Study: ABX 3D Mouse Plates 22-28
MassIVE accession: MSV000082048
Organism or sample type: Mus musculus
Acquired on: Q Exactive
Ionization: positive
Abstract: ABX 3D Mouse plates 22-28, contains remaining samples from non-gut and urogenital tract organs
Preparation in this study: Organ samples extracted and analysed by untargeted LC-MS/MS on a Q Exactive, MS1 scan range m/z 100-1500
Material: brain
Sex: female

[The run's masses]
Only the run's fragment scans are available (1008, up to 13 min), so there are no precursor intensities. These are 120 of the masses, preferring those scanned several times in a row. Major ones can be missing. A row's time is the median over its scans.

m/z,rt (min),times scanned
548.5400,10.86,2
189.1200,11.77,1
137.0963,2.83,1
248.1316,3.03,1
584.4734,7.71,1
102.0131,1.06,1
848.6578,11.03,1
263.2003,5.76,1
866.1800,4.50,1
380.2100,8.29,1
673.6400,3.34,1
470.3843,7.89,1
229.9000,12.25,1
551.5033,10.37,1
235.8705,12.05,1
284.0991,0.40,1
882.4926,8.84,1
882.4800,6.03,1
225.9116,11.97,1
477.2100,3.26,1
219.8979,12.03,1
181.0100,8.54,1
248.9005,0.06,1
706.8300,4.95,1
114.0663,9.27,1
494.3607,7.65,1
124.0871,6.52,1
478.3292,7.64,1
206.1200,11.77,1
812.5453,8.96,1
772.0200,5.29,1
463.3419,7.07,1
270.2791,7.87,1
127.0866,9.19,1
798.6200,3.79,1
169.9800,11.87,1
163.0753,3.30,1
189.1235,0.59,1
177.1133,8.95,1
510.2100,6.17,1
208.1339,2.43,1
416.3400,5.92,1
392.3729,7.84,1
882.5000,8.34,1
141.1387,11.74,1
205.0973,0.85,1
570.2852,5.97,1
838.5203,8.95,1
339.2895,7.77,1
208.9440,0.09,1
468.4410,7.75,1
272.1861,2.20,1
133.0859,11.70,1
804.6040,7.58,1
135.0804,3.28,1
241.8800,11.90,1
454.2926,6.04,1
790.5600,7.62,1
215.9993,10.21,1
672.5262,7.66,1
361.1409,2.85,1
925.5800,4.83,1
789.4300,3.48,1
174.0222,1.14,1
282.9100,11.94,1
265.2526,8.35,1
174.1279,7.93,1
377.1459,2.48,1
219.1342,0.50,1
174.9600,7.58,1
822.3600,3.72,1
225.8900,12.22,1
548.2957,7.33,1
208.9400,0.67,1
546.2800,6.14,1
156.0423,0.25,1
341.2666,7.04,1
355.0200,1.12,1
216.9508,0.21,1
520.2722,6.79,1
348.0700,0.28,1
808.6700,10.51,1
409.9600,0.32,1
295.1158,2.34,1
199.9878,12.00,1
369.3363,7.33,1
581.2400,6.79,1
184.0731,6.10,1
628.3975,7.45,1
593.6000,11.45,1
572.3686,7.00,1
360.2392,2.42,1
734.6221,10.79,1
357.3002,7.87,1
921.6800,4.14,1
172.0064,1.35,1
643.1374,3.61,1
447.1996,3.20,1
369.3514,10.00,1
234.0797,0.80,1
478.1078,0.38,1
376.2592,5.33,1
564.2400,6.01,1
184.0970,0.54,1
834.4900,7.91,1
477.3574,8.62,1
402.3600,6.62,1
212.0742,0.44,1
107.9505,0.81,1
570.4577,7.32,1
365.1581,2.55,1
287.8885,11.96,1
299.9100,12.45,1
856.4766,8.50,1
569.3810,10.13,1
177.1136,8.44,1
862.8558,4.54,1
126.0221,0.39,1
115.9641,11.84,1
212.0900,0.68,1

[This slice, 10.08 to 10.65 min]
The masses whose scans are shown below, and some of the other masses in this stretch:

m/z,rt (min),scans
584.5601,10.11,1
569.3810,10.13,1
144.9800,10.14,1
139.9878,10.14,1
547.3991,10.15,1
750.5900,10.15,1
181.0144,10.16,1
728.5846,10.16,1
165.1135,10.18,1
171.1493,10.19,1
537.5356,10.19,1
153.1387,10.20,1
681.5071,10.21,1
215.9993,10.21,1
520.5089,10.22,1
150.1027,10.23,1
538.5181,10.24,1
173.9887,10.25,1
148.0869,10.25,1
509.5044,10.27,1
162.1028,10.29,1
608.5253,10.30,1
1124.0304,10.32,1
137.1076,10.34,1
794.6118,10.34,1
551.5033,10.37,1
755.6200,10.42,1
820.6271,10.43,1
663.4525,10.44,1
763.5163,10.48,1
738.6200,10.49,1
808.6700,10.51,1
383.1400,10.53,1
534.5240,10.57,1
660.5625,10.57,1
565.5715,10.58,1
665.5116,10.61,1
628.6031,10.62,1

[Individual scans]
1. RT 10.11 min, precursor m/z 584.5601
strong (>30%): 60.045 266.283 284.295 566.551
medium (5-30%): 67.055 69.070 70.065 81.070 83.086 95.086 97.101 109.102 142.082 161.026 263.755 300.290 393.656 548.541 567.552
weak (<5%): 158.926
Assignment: C36H74NO4+; most likely C36H73NO4 as [M+H]+. No structure assigned. (p = 0.97).
Annotated peaks: m/z 60.045 C2H6NO+; m/z 67.055 C5H7+; m/z 69.070 C5H9+; m/z 70.065 C4H8N+; m/z 81.070 C6H9+; m/z 83.086 C6H11+; m/z 95.086 C7H11+; m/z 97.101 C7H13+; m/z 109.102 C8H13+; m/z 266.283 C18H36N+; m/z 284.295 C18H38NO+; m/z 300.290 C18H38NO2+; m/z 548.541 C36H70NO2+ (loss of 2 H2O); m/z 566.551 C36H72NO3+ (loss of H2O)

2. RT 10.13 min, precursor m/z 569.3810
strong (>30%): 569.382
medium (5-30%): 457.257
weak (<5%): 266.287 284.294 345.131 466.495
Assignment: [M+Na]+ of C33H54O6; a weak lead is Tris(2-ethylhexyl)trimellitate, CCCCC(CC)COC(=O)c1ccc(C(=O)OCC(CC)CCCC)c(C(=O)OCC(CC)CCCC)c1 or something close to it. (p = 0.65).
Annotated peaks: m/z 345.131 C17H22NaO6+; m/z 457.257 C25H38NaO6+; m/z 569.382 C33H54NaO6+ precursor

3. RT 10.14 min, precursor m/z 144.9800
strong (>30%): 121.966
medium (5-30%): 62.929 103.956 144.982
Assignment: Reads as inorganic or metal-containing ion. A better scan would help confirm this. (p = 0.78)

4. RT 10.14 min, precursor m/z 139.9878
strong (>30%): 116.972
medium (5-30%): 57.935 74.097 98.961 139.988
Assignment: Reads as inorganic or metal-containing ion. A better scan would help confirm this. (p = 0.78)

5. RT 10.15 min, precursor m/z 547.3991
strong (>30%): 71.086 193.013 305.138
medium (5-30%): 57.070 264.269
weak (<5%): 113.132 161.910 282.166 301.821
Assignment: Comes out with scan 2, and the two masses fit one molecule, C33H54O6, as [M+Na]+ there and [M+H]+ here. That would make the ion C33H55O6+.
Annotated peaks: m/z 57.070 C4H9+; m/z 71.086 C5H11+; m/z 113.132 C8H17+; m/z 193.013 C9H5O5+; m/z 305.138 C17H21O5+

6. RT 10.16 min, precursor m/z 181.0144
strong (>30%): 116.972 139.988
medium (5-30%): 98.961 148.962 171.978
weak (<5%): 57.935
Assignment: Reads as inorganic or metal-containing ion. (p = 0.80)

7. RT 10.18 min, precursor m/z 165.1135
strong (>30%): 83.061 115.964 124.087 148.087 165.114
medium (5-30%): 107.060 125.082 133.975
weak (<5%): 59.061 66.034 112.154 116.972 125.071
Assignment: Composition C8H13N4+; not identified further. (p = 1.00).
Annotated peaks: m/z 59.061 C2H7N2+; m/z 66.034 C4H4N+ (loss of C4H9N3); m/z 83.061 C4H7N2+ (loss of C4H6N2); m/z 107.060 C6H7N2+ (loss of C2H6N2); m/z 124.087 C6H10N3+ (loss of C2H3N); m/z 125.082 C5H9N4+ (loss of C3H4); m/z 148.087 C8H10N3+ (loss of NH3); m/z 165.114 C8H13N4+ precursor

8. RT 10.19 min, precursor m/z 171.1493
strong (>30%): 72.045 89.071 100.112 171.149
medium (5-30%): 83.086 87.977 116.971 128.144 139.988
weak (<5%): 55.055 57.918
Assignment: C9H19N2O+; most likely C9H18N2O as [M+H]+. No structure assigned. (p = 0.91).
Annotated peaks: m/z 55.055 C4H7+; m/z 72.045 C3H6NO+ (loss of C6H13N); m/z 83.086 C6H11+ (loss of C3H8N2O); m/z 89.071 C3H9N2O+ (loss of C6H10); m/z 100.112 C6H14N+ (loss of C3H5NO); m/z 128.144 C8H18N+ (loss of HNCO); m/z 171.149 C9H19N2O+ precursor

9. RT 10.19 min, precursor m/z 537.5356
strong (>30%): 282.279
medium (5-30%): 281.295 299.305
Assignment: Likely N-[2-(hexadecanoylamino)ethyl]hexadecanamide, CCCCCCCCCCCCCCCC(=O)NCCNC(=O)CCCCCCCCCCCCCCC or a close isomer (C34H68N2O2, [M+H]+). (p = 0.73).
Annotated peaks: m/z 281.295 C18H37N2+; m/z 282.279 C18H36NO+; m/z 299.305 C18H39N2O+

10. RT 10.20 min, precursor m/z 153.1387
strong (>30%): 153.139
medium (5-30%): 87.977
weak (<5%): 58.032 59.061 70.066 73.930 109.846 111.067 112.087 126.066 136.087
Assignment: Ion formula probably C9H17N2+. Another ion of the same compound would help confirm this.

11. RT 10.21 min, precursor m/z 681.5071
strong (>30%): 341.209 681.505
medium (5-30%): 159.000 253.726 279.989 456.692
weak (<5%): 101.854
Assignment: Ion formula probably C41H70NaO6+.
Annotated peaks: m/z 341.209 C20H30NaO3+; m/z 681.505 C41H70NaO6+ precursor

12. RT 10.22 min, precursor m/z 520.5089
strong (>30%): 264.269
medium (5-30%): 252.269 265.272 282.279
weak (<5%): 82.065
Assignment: Cer 18:1;O2/16:0, C34H67NO3, [M+H-H2O]+; ceramide by its class-specific fragments. Double-bond positions are not determined.
Annotated peaks: m/z 82.065 C5H8N+; m/z 252.269 C17H34N+; m/z 264.269 C18H34N+; m/z 282.279 C18H36NO+

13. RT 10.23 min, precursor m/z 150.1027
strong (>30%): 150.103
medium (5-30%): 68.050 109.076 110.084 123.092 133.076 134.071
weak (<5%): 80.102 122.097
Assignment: Composition C8H12N3+; not identified further. (p = 1.00).
Annotated peaks: m/z 68.050 C4H6N+ (loss of C4H6N2); m/z 109.076 C6H9N2+ (loss of C2H3N); m/z 123.092 C7H11N2+ (loss of HCN); m/z 133.076 C8H9N2+ (loss of NH3); m/z 134.071 C7H8N3+ (loss of CH4); m/z 150.103 C8H12N3+ precursor

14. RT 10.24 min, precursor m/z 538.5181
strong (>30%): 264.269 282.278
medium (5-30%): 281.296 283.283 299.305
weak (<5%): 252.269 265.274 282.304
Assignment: Fragments are those of a ceramide. Mass fits Cer 18:1;O2/16:0, C34H67NO3, as [M+H]+. Double-bond positions are not determined.
Annotated peaks: m/z 252.269 C17H34N+; m/z 264.269 C18H34N+; m/z 282.278 C18H36NO+

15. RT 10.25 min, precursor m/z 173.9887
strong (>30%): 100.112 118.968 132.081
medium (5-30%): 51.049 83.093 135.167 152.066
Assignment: Unassigned.

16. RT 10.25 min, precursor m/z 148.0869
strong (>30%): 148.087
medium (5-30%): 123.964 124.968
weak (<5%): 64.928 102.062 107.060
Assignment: Ion formula probably C8H10N3+. A better scan would help confirm this.

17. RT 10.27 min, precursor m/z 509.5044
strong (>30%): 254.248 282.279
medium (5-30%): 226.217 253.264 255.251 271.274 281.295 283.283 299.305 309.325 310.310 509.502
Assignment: Likely N-[2-(tetradecanoylamino)ethyl]hexadecanamide, CCCCCCCCCCCCCCCC(=O)NCCNC(=O)CCCCCCCCCCCCC or a close isomer (C32H64N2O2, [M+H]+). (p = 0.78).
Annotated peaks: m/z 226.217 C14H28NO+; m/z 253.264 C16H33N2+; m/z 254.248 C16H32NO+; m/z 271.274 C16H35N2O+; m/z 281.295 C18H37N2+; m/z 282.279 C18H36NO+; m/z 299.305 C18H39N2O+; m/z 309.325 C20H41N2+; m/z 310.310 C20H40NO+; m/z 509.502 C32H65N2O2+ precursor

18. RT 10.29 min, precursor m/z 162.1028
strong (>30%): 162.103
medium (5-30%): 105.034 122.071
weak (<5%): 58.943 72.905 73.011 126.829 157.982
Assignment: Composition C9H12N3+; not identified further. A better scan would help confirm this.

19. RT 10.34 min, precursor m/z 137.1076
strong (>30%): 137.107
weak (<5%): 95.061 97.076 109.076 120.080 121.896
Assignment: C8H13N2+; most likely C8H12N2 as [M+H]+. No structure assigned. (p = 0.90).
Annotated peaks: m/z 95.061 C5H7N2+ (loss of C3H6); m/z 97.076 C5H9N2+ (loss of C3H4); m/z 109.076 C6H9N2+ (loss of C2H4); m/z 120.080 C8H10N+ (loss of NH3); m/z 137.107 C8H13N2+ precursor
Chance of each structure for C8H12N2 [M+H]+: 2-Methyl-3-propylpyrazine, CCCc1nccnc1C 7%; 2-cyclobutyl-1-methylimidazole, Cn1ccnc1C1CCC1 4%; 2-Methyl-5-propylpyrazine, CCCc1cnc(C)cn1 3%; something else 86%

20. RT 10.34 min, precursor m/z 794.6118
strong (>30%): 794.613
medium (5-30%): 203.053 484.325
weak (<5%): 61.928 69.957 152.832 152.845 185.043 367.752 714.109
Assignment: Probably HexCer 38:1;O3, C44H85NO9, as [M+Na]+. (p = 0.72).
Annotated peaks: m/z 185.043 C6H10NaO5+; m/z 203.053 C6H12NaO6+; m/z 794.613 C44H85NNaO9+ precursor

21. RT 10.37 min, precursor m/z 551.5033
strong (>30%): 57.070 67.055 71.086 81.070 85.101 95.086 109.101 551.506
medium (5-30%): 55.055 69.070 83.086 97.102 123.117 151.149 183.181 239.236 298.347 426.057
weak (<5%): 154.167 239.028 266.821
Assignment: Ion formula probably C35H67O4+.
Annotated peaks: m/z 55.055 C4H7+; m/z 57.070 C4H9+; m/z 67.055 C5H7+; m/z 69.070 C5H9+; m/z 71.086 C5H11+; m/z 81.070 C6H9+; m/z 83.086 C6H11+; m/z 85.101 C6H13+; m/z 95.086 C7H11+; m/z 97.102 C7H13+; m/z 109.101 C8H13+; m/z 123.117 C9H15+; m/z 151.149 C11H19+; m/z 239.236 C16H31O+; m/z 551.506 C35H67O4+ precursor

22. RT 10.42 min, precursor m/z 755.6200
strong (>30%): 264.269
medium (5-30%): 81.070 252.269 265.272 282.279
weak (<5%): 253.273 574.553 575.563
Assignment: Tentatively the lipid HexCer 38:2;O2 (C44H83NO8, [M+H]+). The selected precursor is its M+1 isotope peak. (p = 0.55)

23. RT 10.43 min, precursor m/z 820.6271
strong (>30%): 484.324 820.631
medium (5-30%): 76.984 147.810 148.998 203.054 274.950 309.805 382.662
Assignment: C46H87NNaO9+; most likely C46H87NO9 as [M+Na]+. No structure assigned. (p = 0.72).
Annotated peaks: m/z 203.054 C6H12NaO6+; m/z 484.324 C24H47NNaO7+; m/z 820.631 C46H87NNaO9+ precursor

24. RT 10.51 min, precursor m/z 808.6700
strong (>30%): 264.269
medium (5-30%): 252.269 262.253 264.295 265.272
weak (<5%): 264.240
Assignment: Fragments are those of a hexosylceramide. Mass fits HexCer 18:1;O2/24:2, C48H89NO8, as [M+H]+.
Annotated peaks: m/z 252.269 C17H34N+; m/z 262.253 C18H32N+; m/z 264.269 C18H34N+

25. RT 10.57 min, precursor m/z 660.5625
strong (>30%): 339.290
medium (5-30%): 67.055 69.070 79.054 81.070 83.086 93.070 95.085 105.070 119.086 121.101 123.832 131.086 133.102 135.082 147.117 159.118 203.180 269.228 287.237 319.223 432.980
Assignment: Low-mass fragments fit 147.117 C11H15+, 133.102 C10H13+, 131.086 C10H11+, 121.101 C9H13+, 119.086 C9H11+, 105.070 C8H9+, 95.085 C7H11+, 93.070 C7H9+, 83.086 C6H11+, 81.070 C6H9+, 79.054 C6H7+, 69.070 C5H9+, 67.055 C5H7+.

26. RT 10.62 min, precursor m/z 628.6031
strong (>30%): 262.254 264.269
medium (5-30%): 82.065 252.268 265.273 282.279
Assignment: [M+H-H2O]+ of Cer 42:3;O2, C42H79NO3 (rule-based lipid annotation).
Annotated peaks: m/z 82.065 C5H8N+; m/z 252.268 C17H34N+; m/z 262.254 C18H32N+; m/z 264.269 C18H34N+; m/z 282.279 C18H36NO+

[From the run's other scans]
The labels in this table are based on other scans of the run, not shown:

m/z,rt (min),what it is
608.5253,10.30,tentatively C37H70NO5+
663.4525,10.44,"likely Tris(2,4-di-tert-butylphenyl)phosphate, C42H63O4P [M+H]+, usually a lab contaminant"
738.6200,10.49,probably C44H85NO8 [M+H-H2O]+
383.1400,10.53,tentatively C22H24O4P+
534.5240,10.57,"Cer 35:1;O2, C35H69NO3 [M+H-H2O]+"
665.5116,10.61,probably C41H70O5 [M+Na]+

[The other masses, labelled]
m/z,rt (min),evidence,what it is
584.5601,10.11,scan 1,probably C36H73NO4 [M+H]+
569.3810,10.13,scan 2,"tentatively Tris(2-ethylhexyl)trimellitate or an isomer, C33H54O6 [M+Na]+, usually a lab contaminant"
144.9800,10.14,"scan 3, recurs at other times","probably an inorganic or metal-containing ion (perhaps background, or a peak's tail)"
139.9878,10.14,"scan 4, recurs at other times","probably an inorganic or metal-containing ion (perhaps background, or a peak's tail)"
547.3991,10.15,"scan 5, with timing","probably [M+H]+ of the molecule that gives 569.3810 (tentatively Tris(2-ethylhexyl)trimellitate or an isomer), usually a lab contaminant"
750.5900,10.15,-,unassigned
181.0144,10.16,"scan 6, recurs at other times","probably an inorganic or metal-containing ion (perhaps background, or a peak's tail)"
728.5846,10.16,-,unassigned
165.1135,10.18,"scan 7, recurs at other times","C8H13N4+ (perhaps background, or a peak's tail)"
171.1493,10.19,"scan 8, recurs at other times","probably C9H18N2O [M+H]+ (perhaps background, or a peak's tail)"
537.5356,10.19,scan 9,"likely N-[2-(hexadecanoylamino)ethyl]hexadecanamide or an isomer, C34H68N2O2 [M+H]+, usually a lab contaminant"
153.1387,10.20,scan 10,tentatively C9H17N2+
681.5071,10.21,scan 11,tentatively C41H70NaO6+
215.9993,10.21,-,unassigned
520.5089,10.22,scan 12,"Cer 18:1;O2/16:0, C34H67NO3 [M+H-H2O]+"
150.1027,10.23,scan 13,C8H12N3+
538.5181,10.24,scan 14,"Cer 18:1;O2/16:0, C34H67NO3 [M+H]+"
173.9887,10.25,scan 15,unassigned
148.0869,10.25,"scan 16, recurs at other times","tentatively C8H10N3+ (perhaps background, or a peak's tail)"
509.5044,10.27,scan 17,"likely N-[2-(tetradecanoylamino)ethyl]hexadecanamide or an isomer, C32H64N2O2 [M+H]+, usually a lab contaminant"
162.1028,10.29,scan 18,probably C9H12N3+
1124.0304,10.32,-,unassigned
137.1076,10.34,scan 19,probably C8H12N2 [M+H]+
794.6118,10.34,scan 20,"likely HexCer 38:1;O3, C44H85NO9 [M+Na]+"
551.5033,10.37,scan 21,tentatively C35H67O4+
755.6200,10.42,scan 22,perhaps an isotope peak of C44H84NO8+
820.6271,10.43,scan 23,probably C46H87NO9 [M+Na]+
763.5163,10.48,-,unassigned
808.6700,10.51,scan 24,"HexCer 18:1;O2/24:2, C48H89NO8 [M+H]+"
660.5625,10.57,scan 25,unassigned
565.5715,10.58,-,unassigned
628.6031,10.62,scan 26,"Cer 42:3;O2, C42H79NO3 [M+H-H2O]+"

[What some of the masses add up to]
- At 10.13 min, 2 masses probably come from one molecule, tentatively Tris(2-ethylhexyl)trimellitate or an isomer (C33H54O6), usually a lab contaminant: 569.3810 [M+Na]+ and 547.3991 [M+H]+.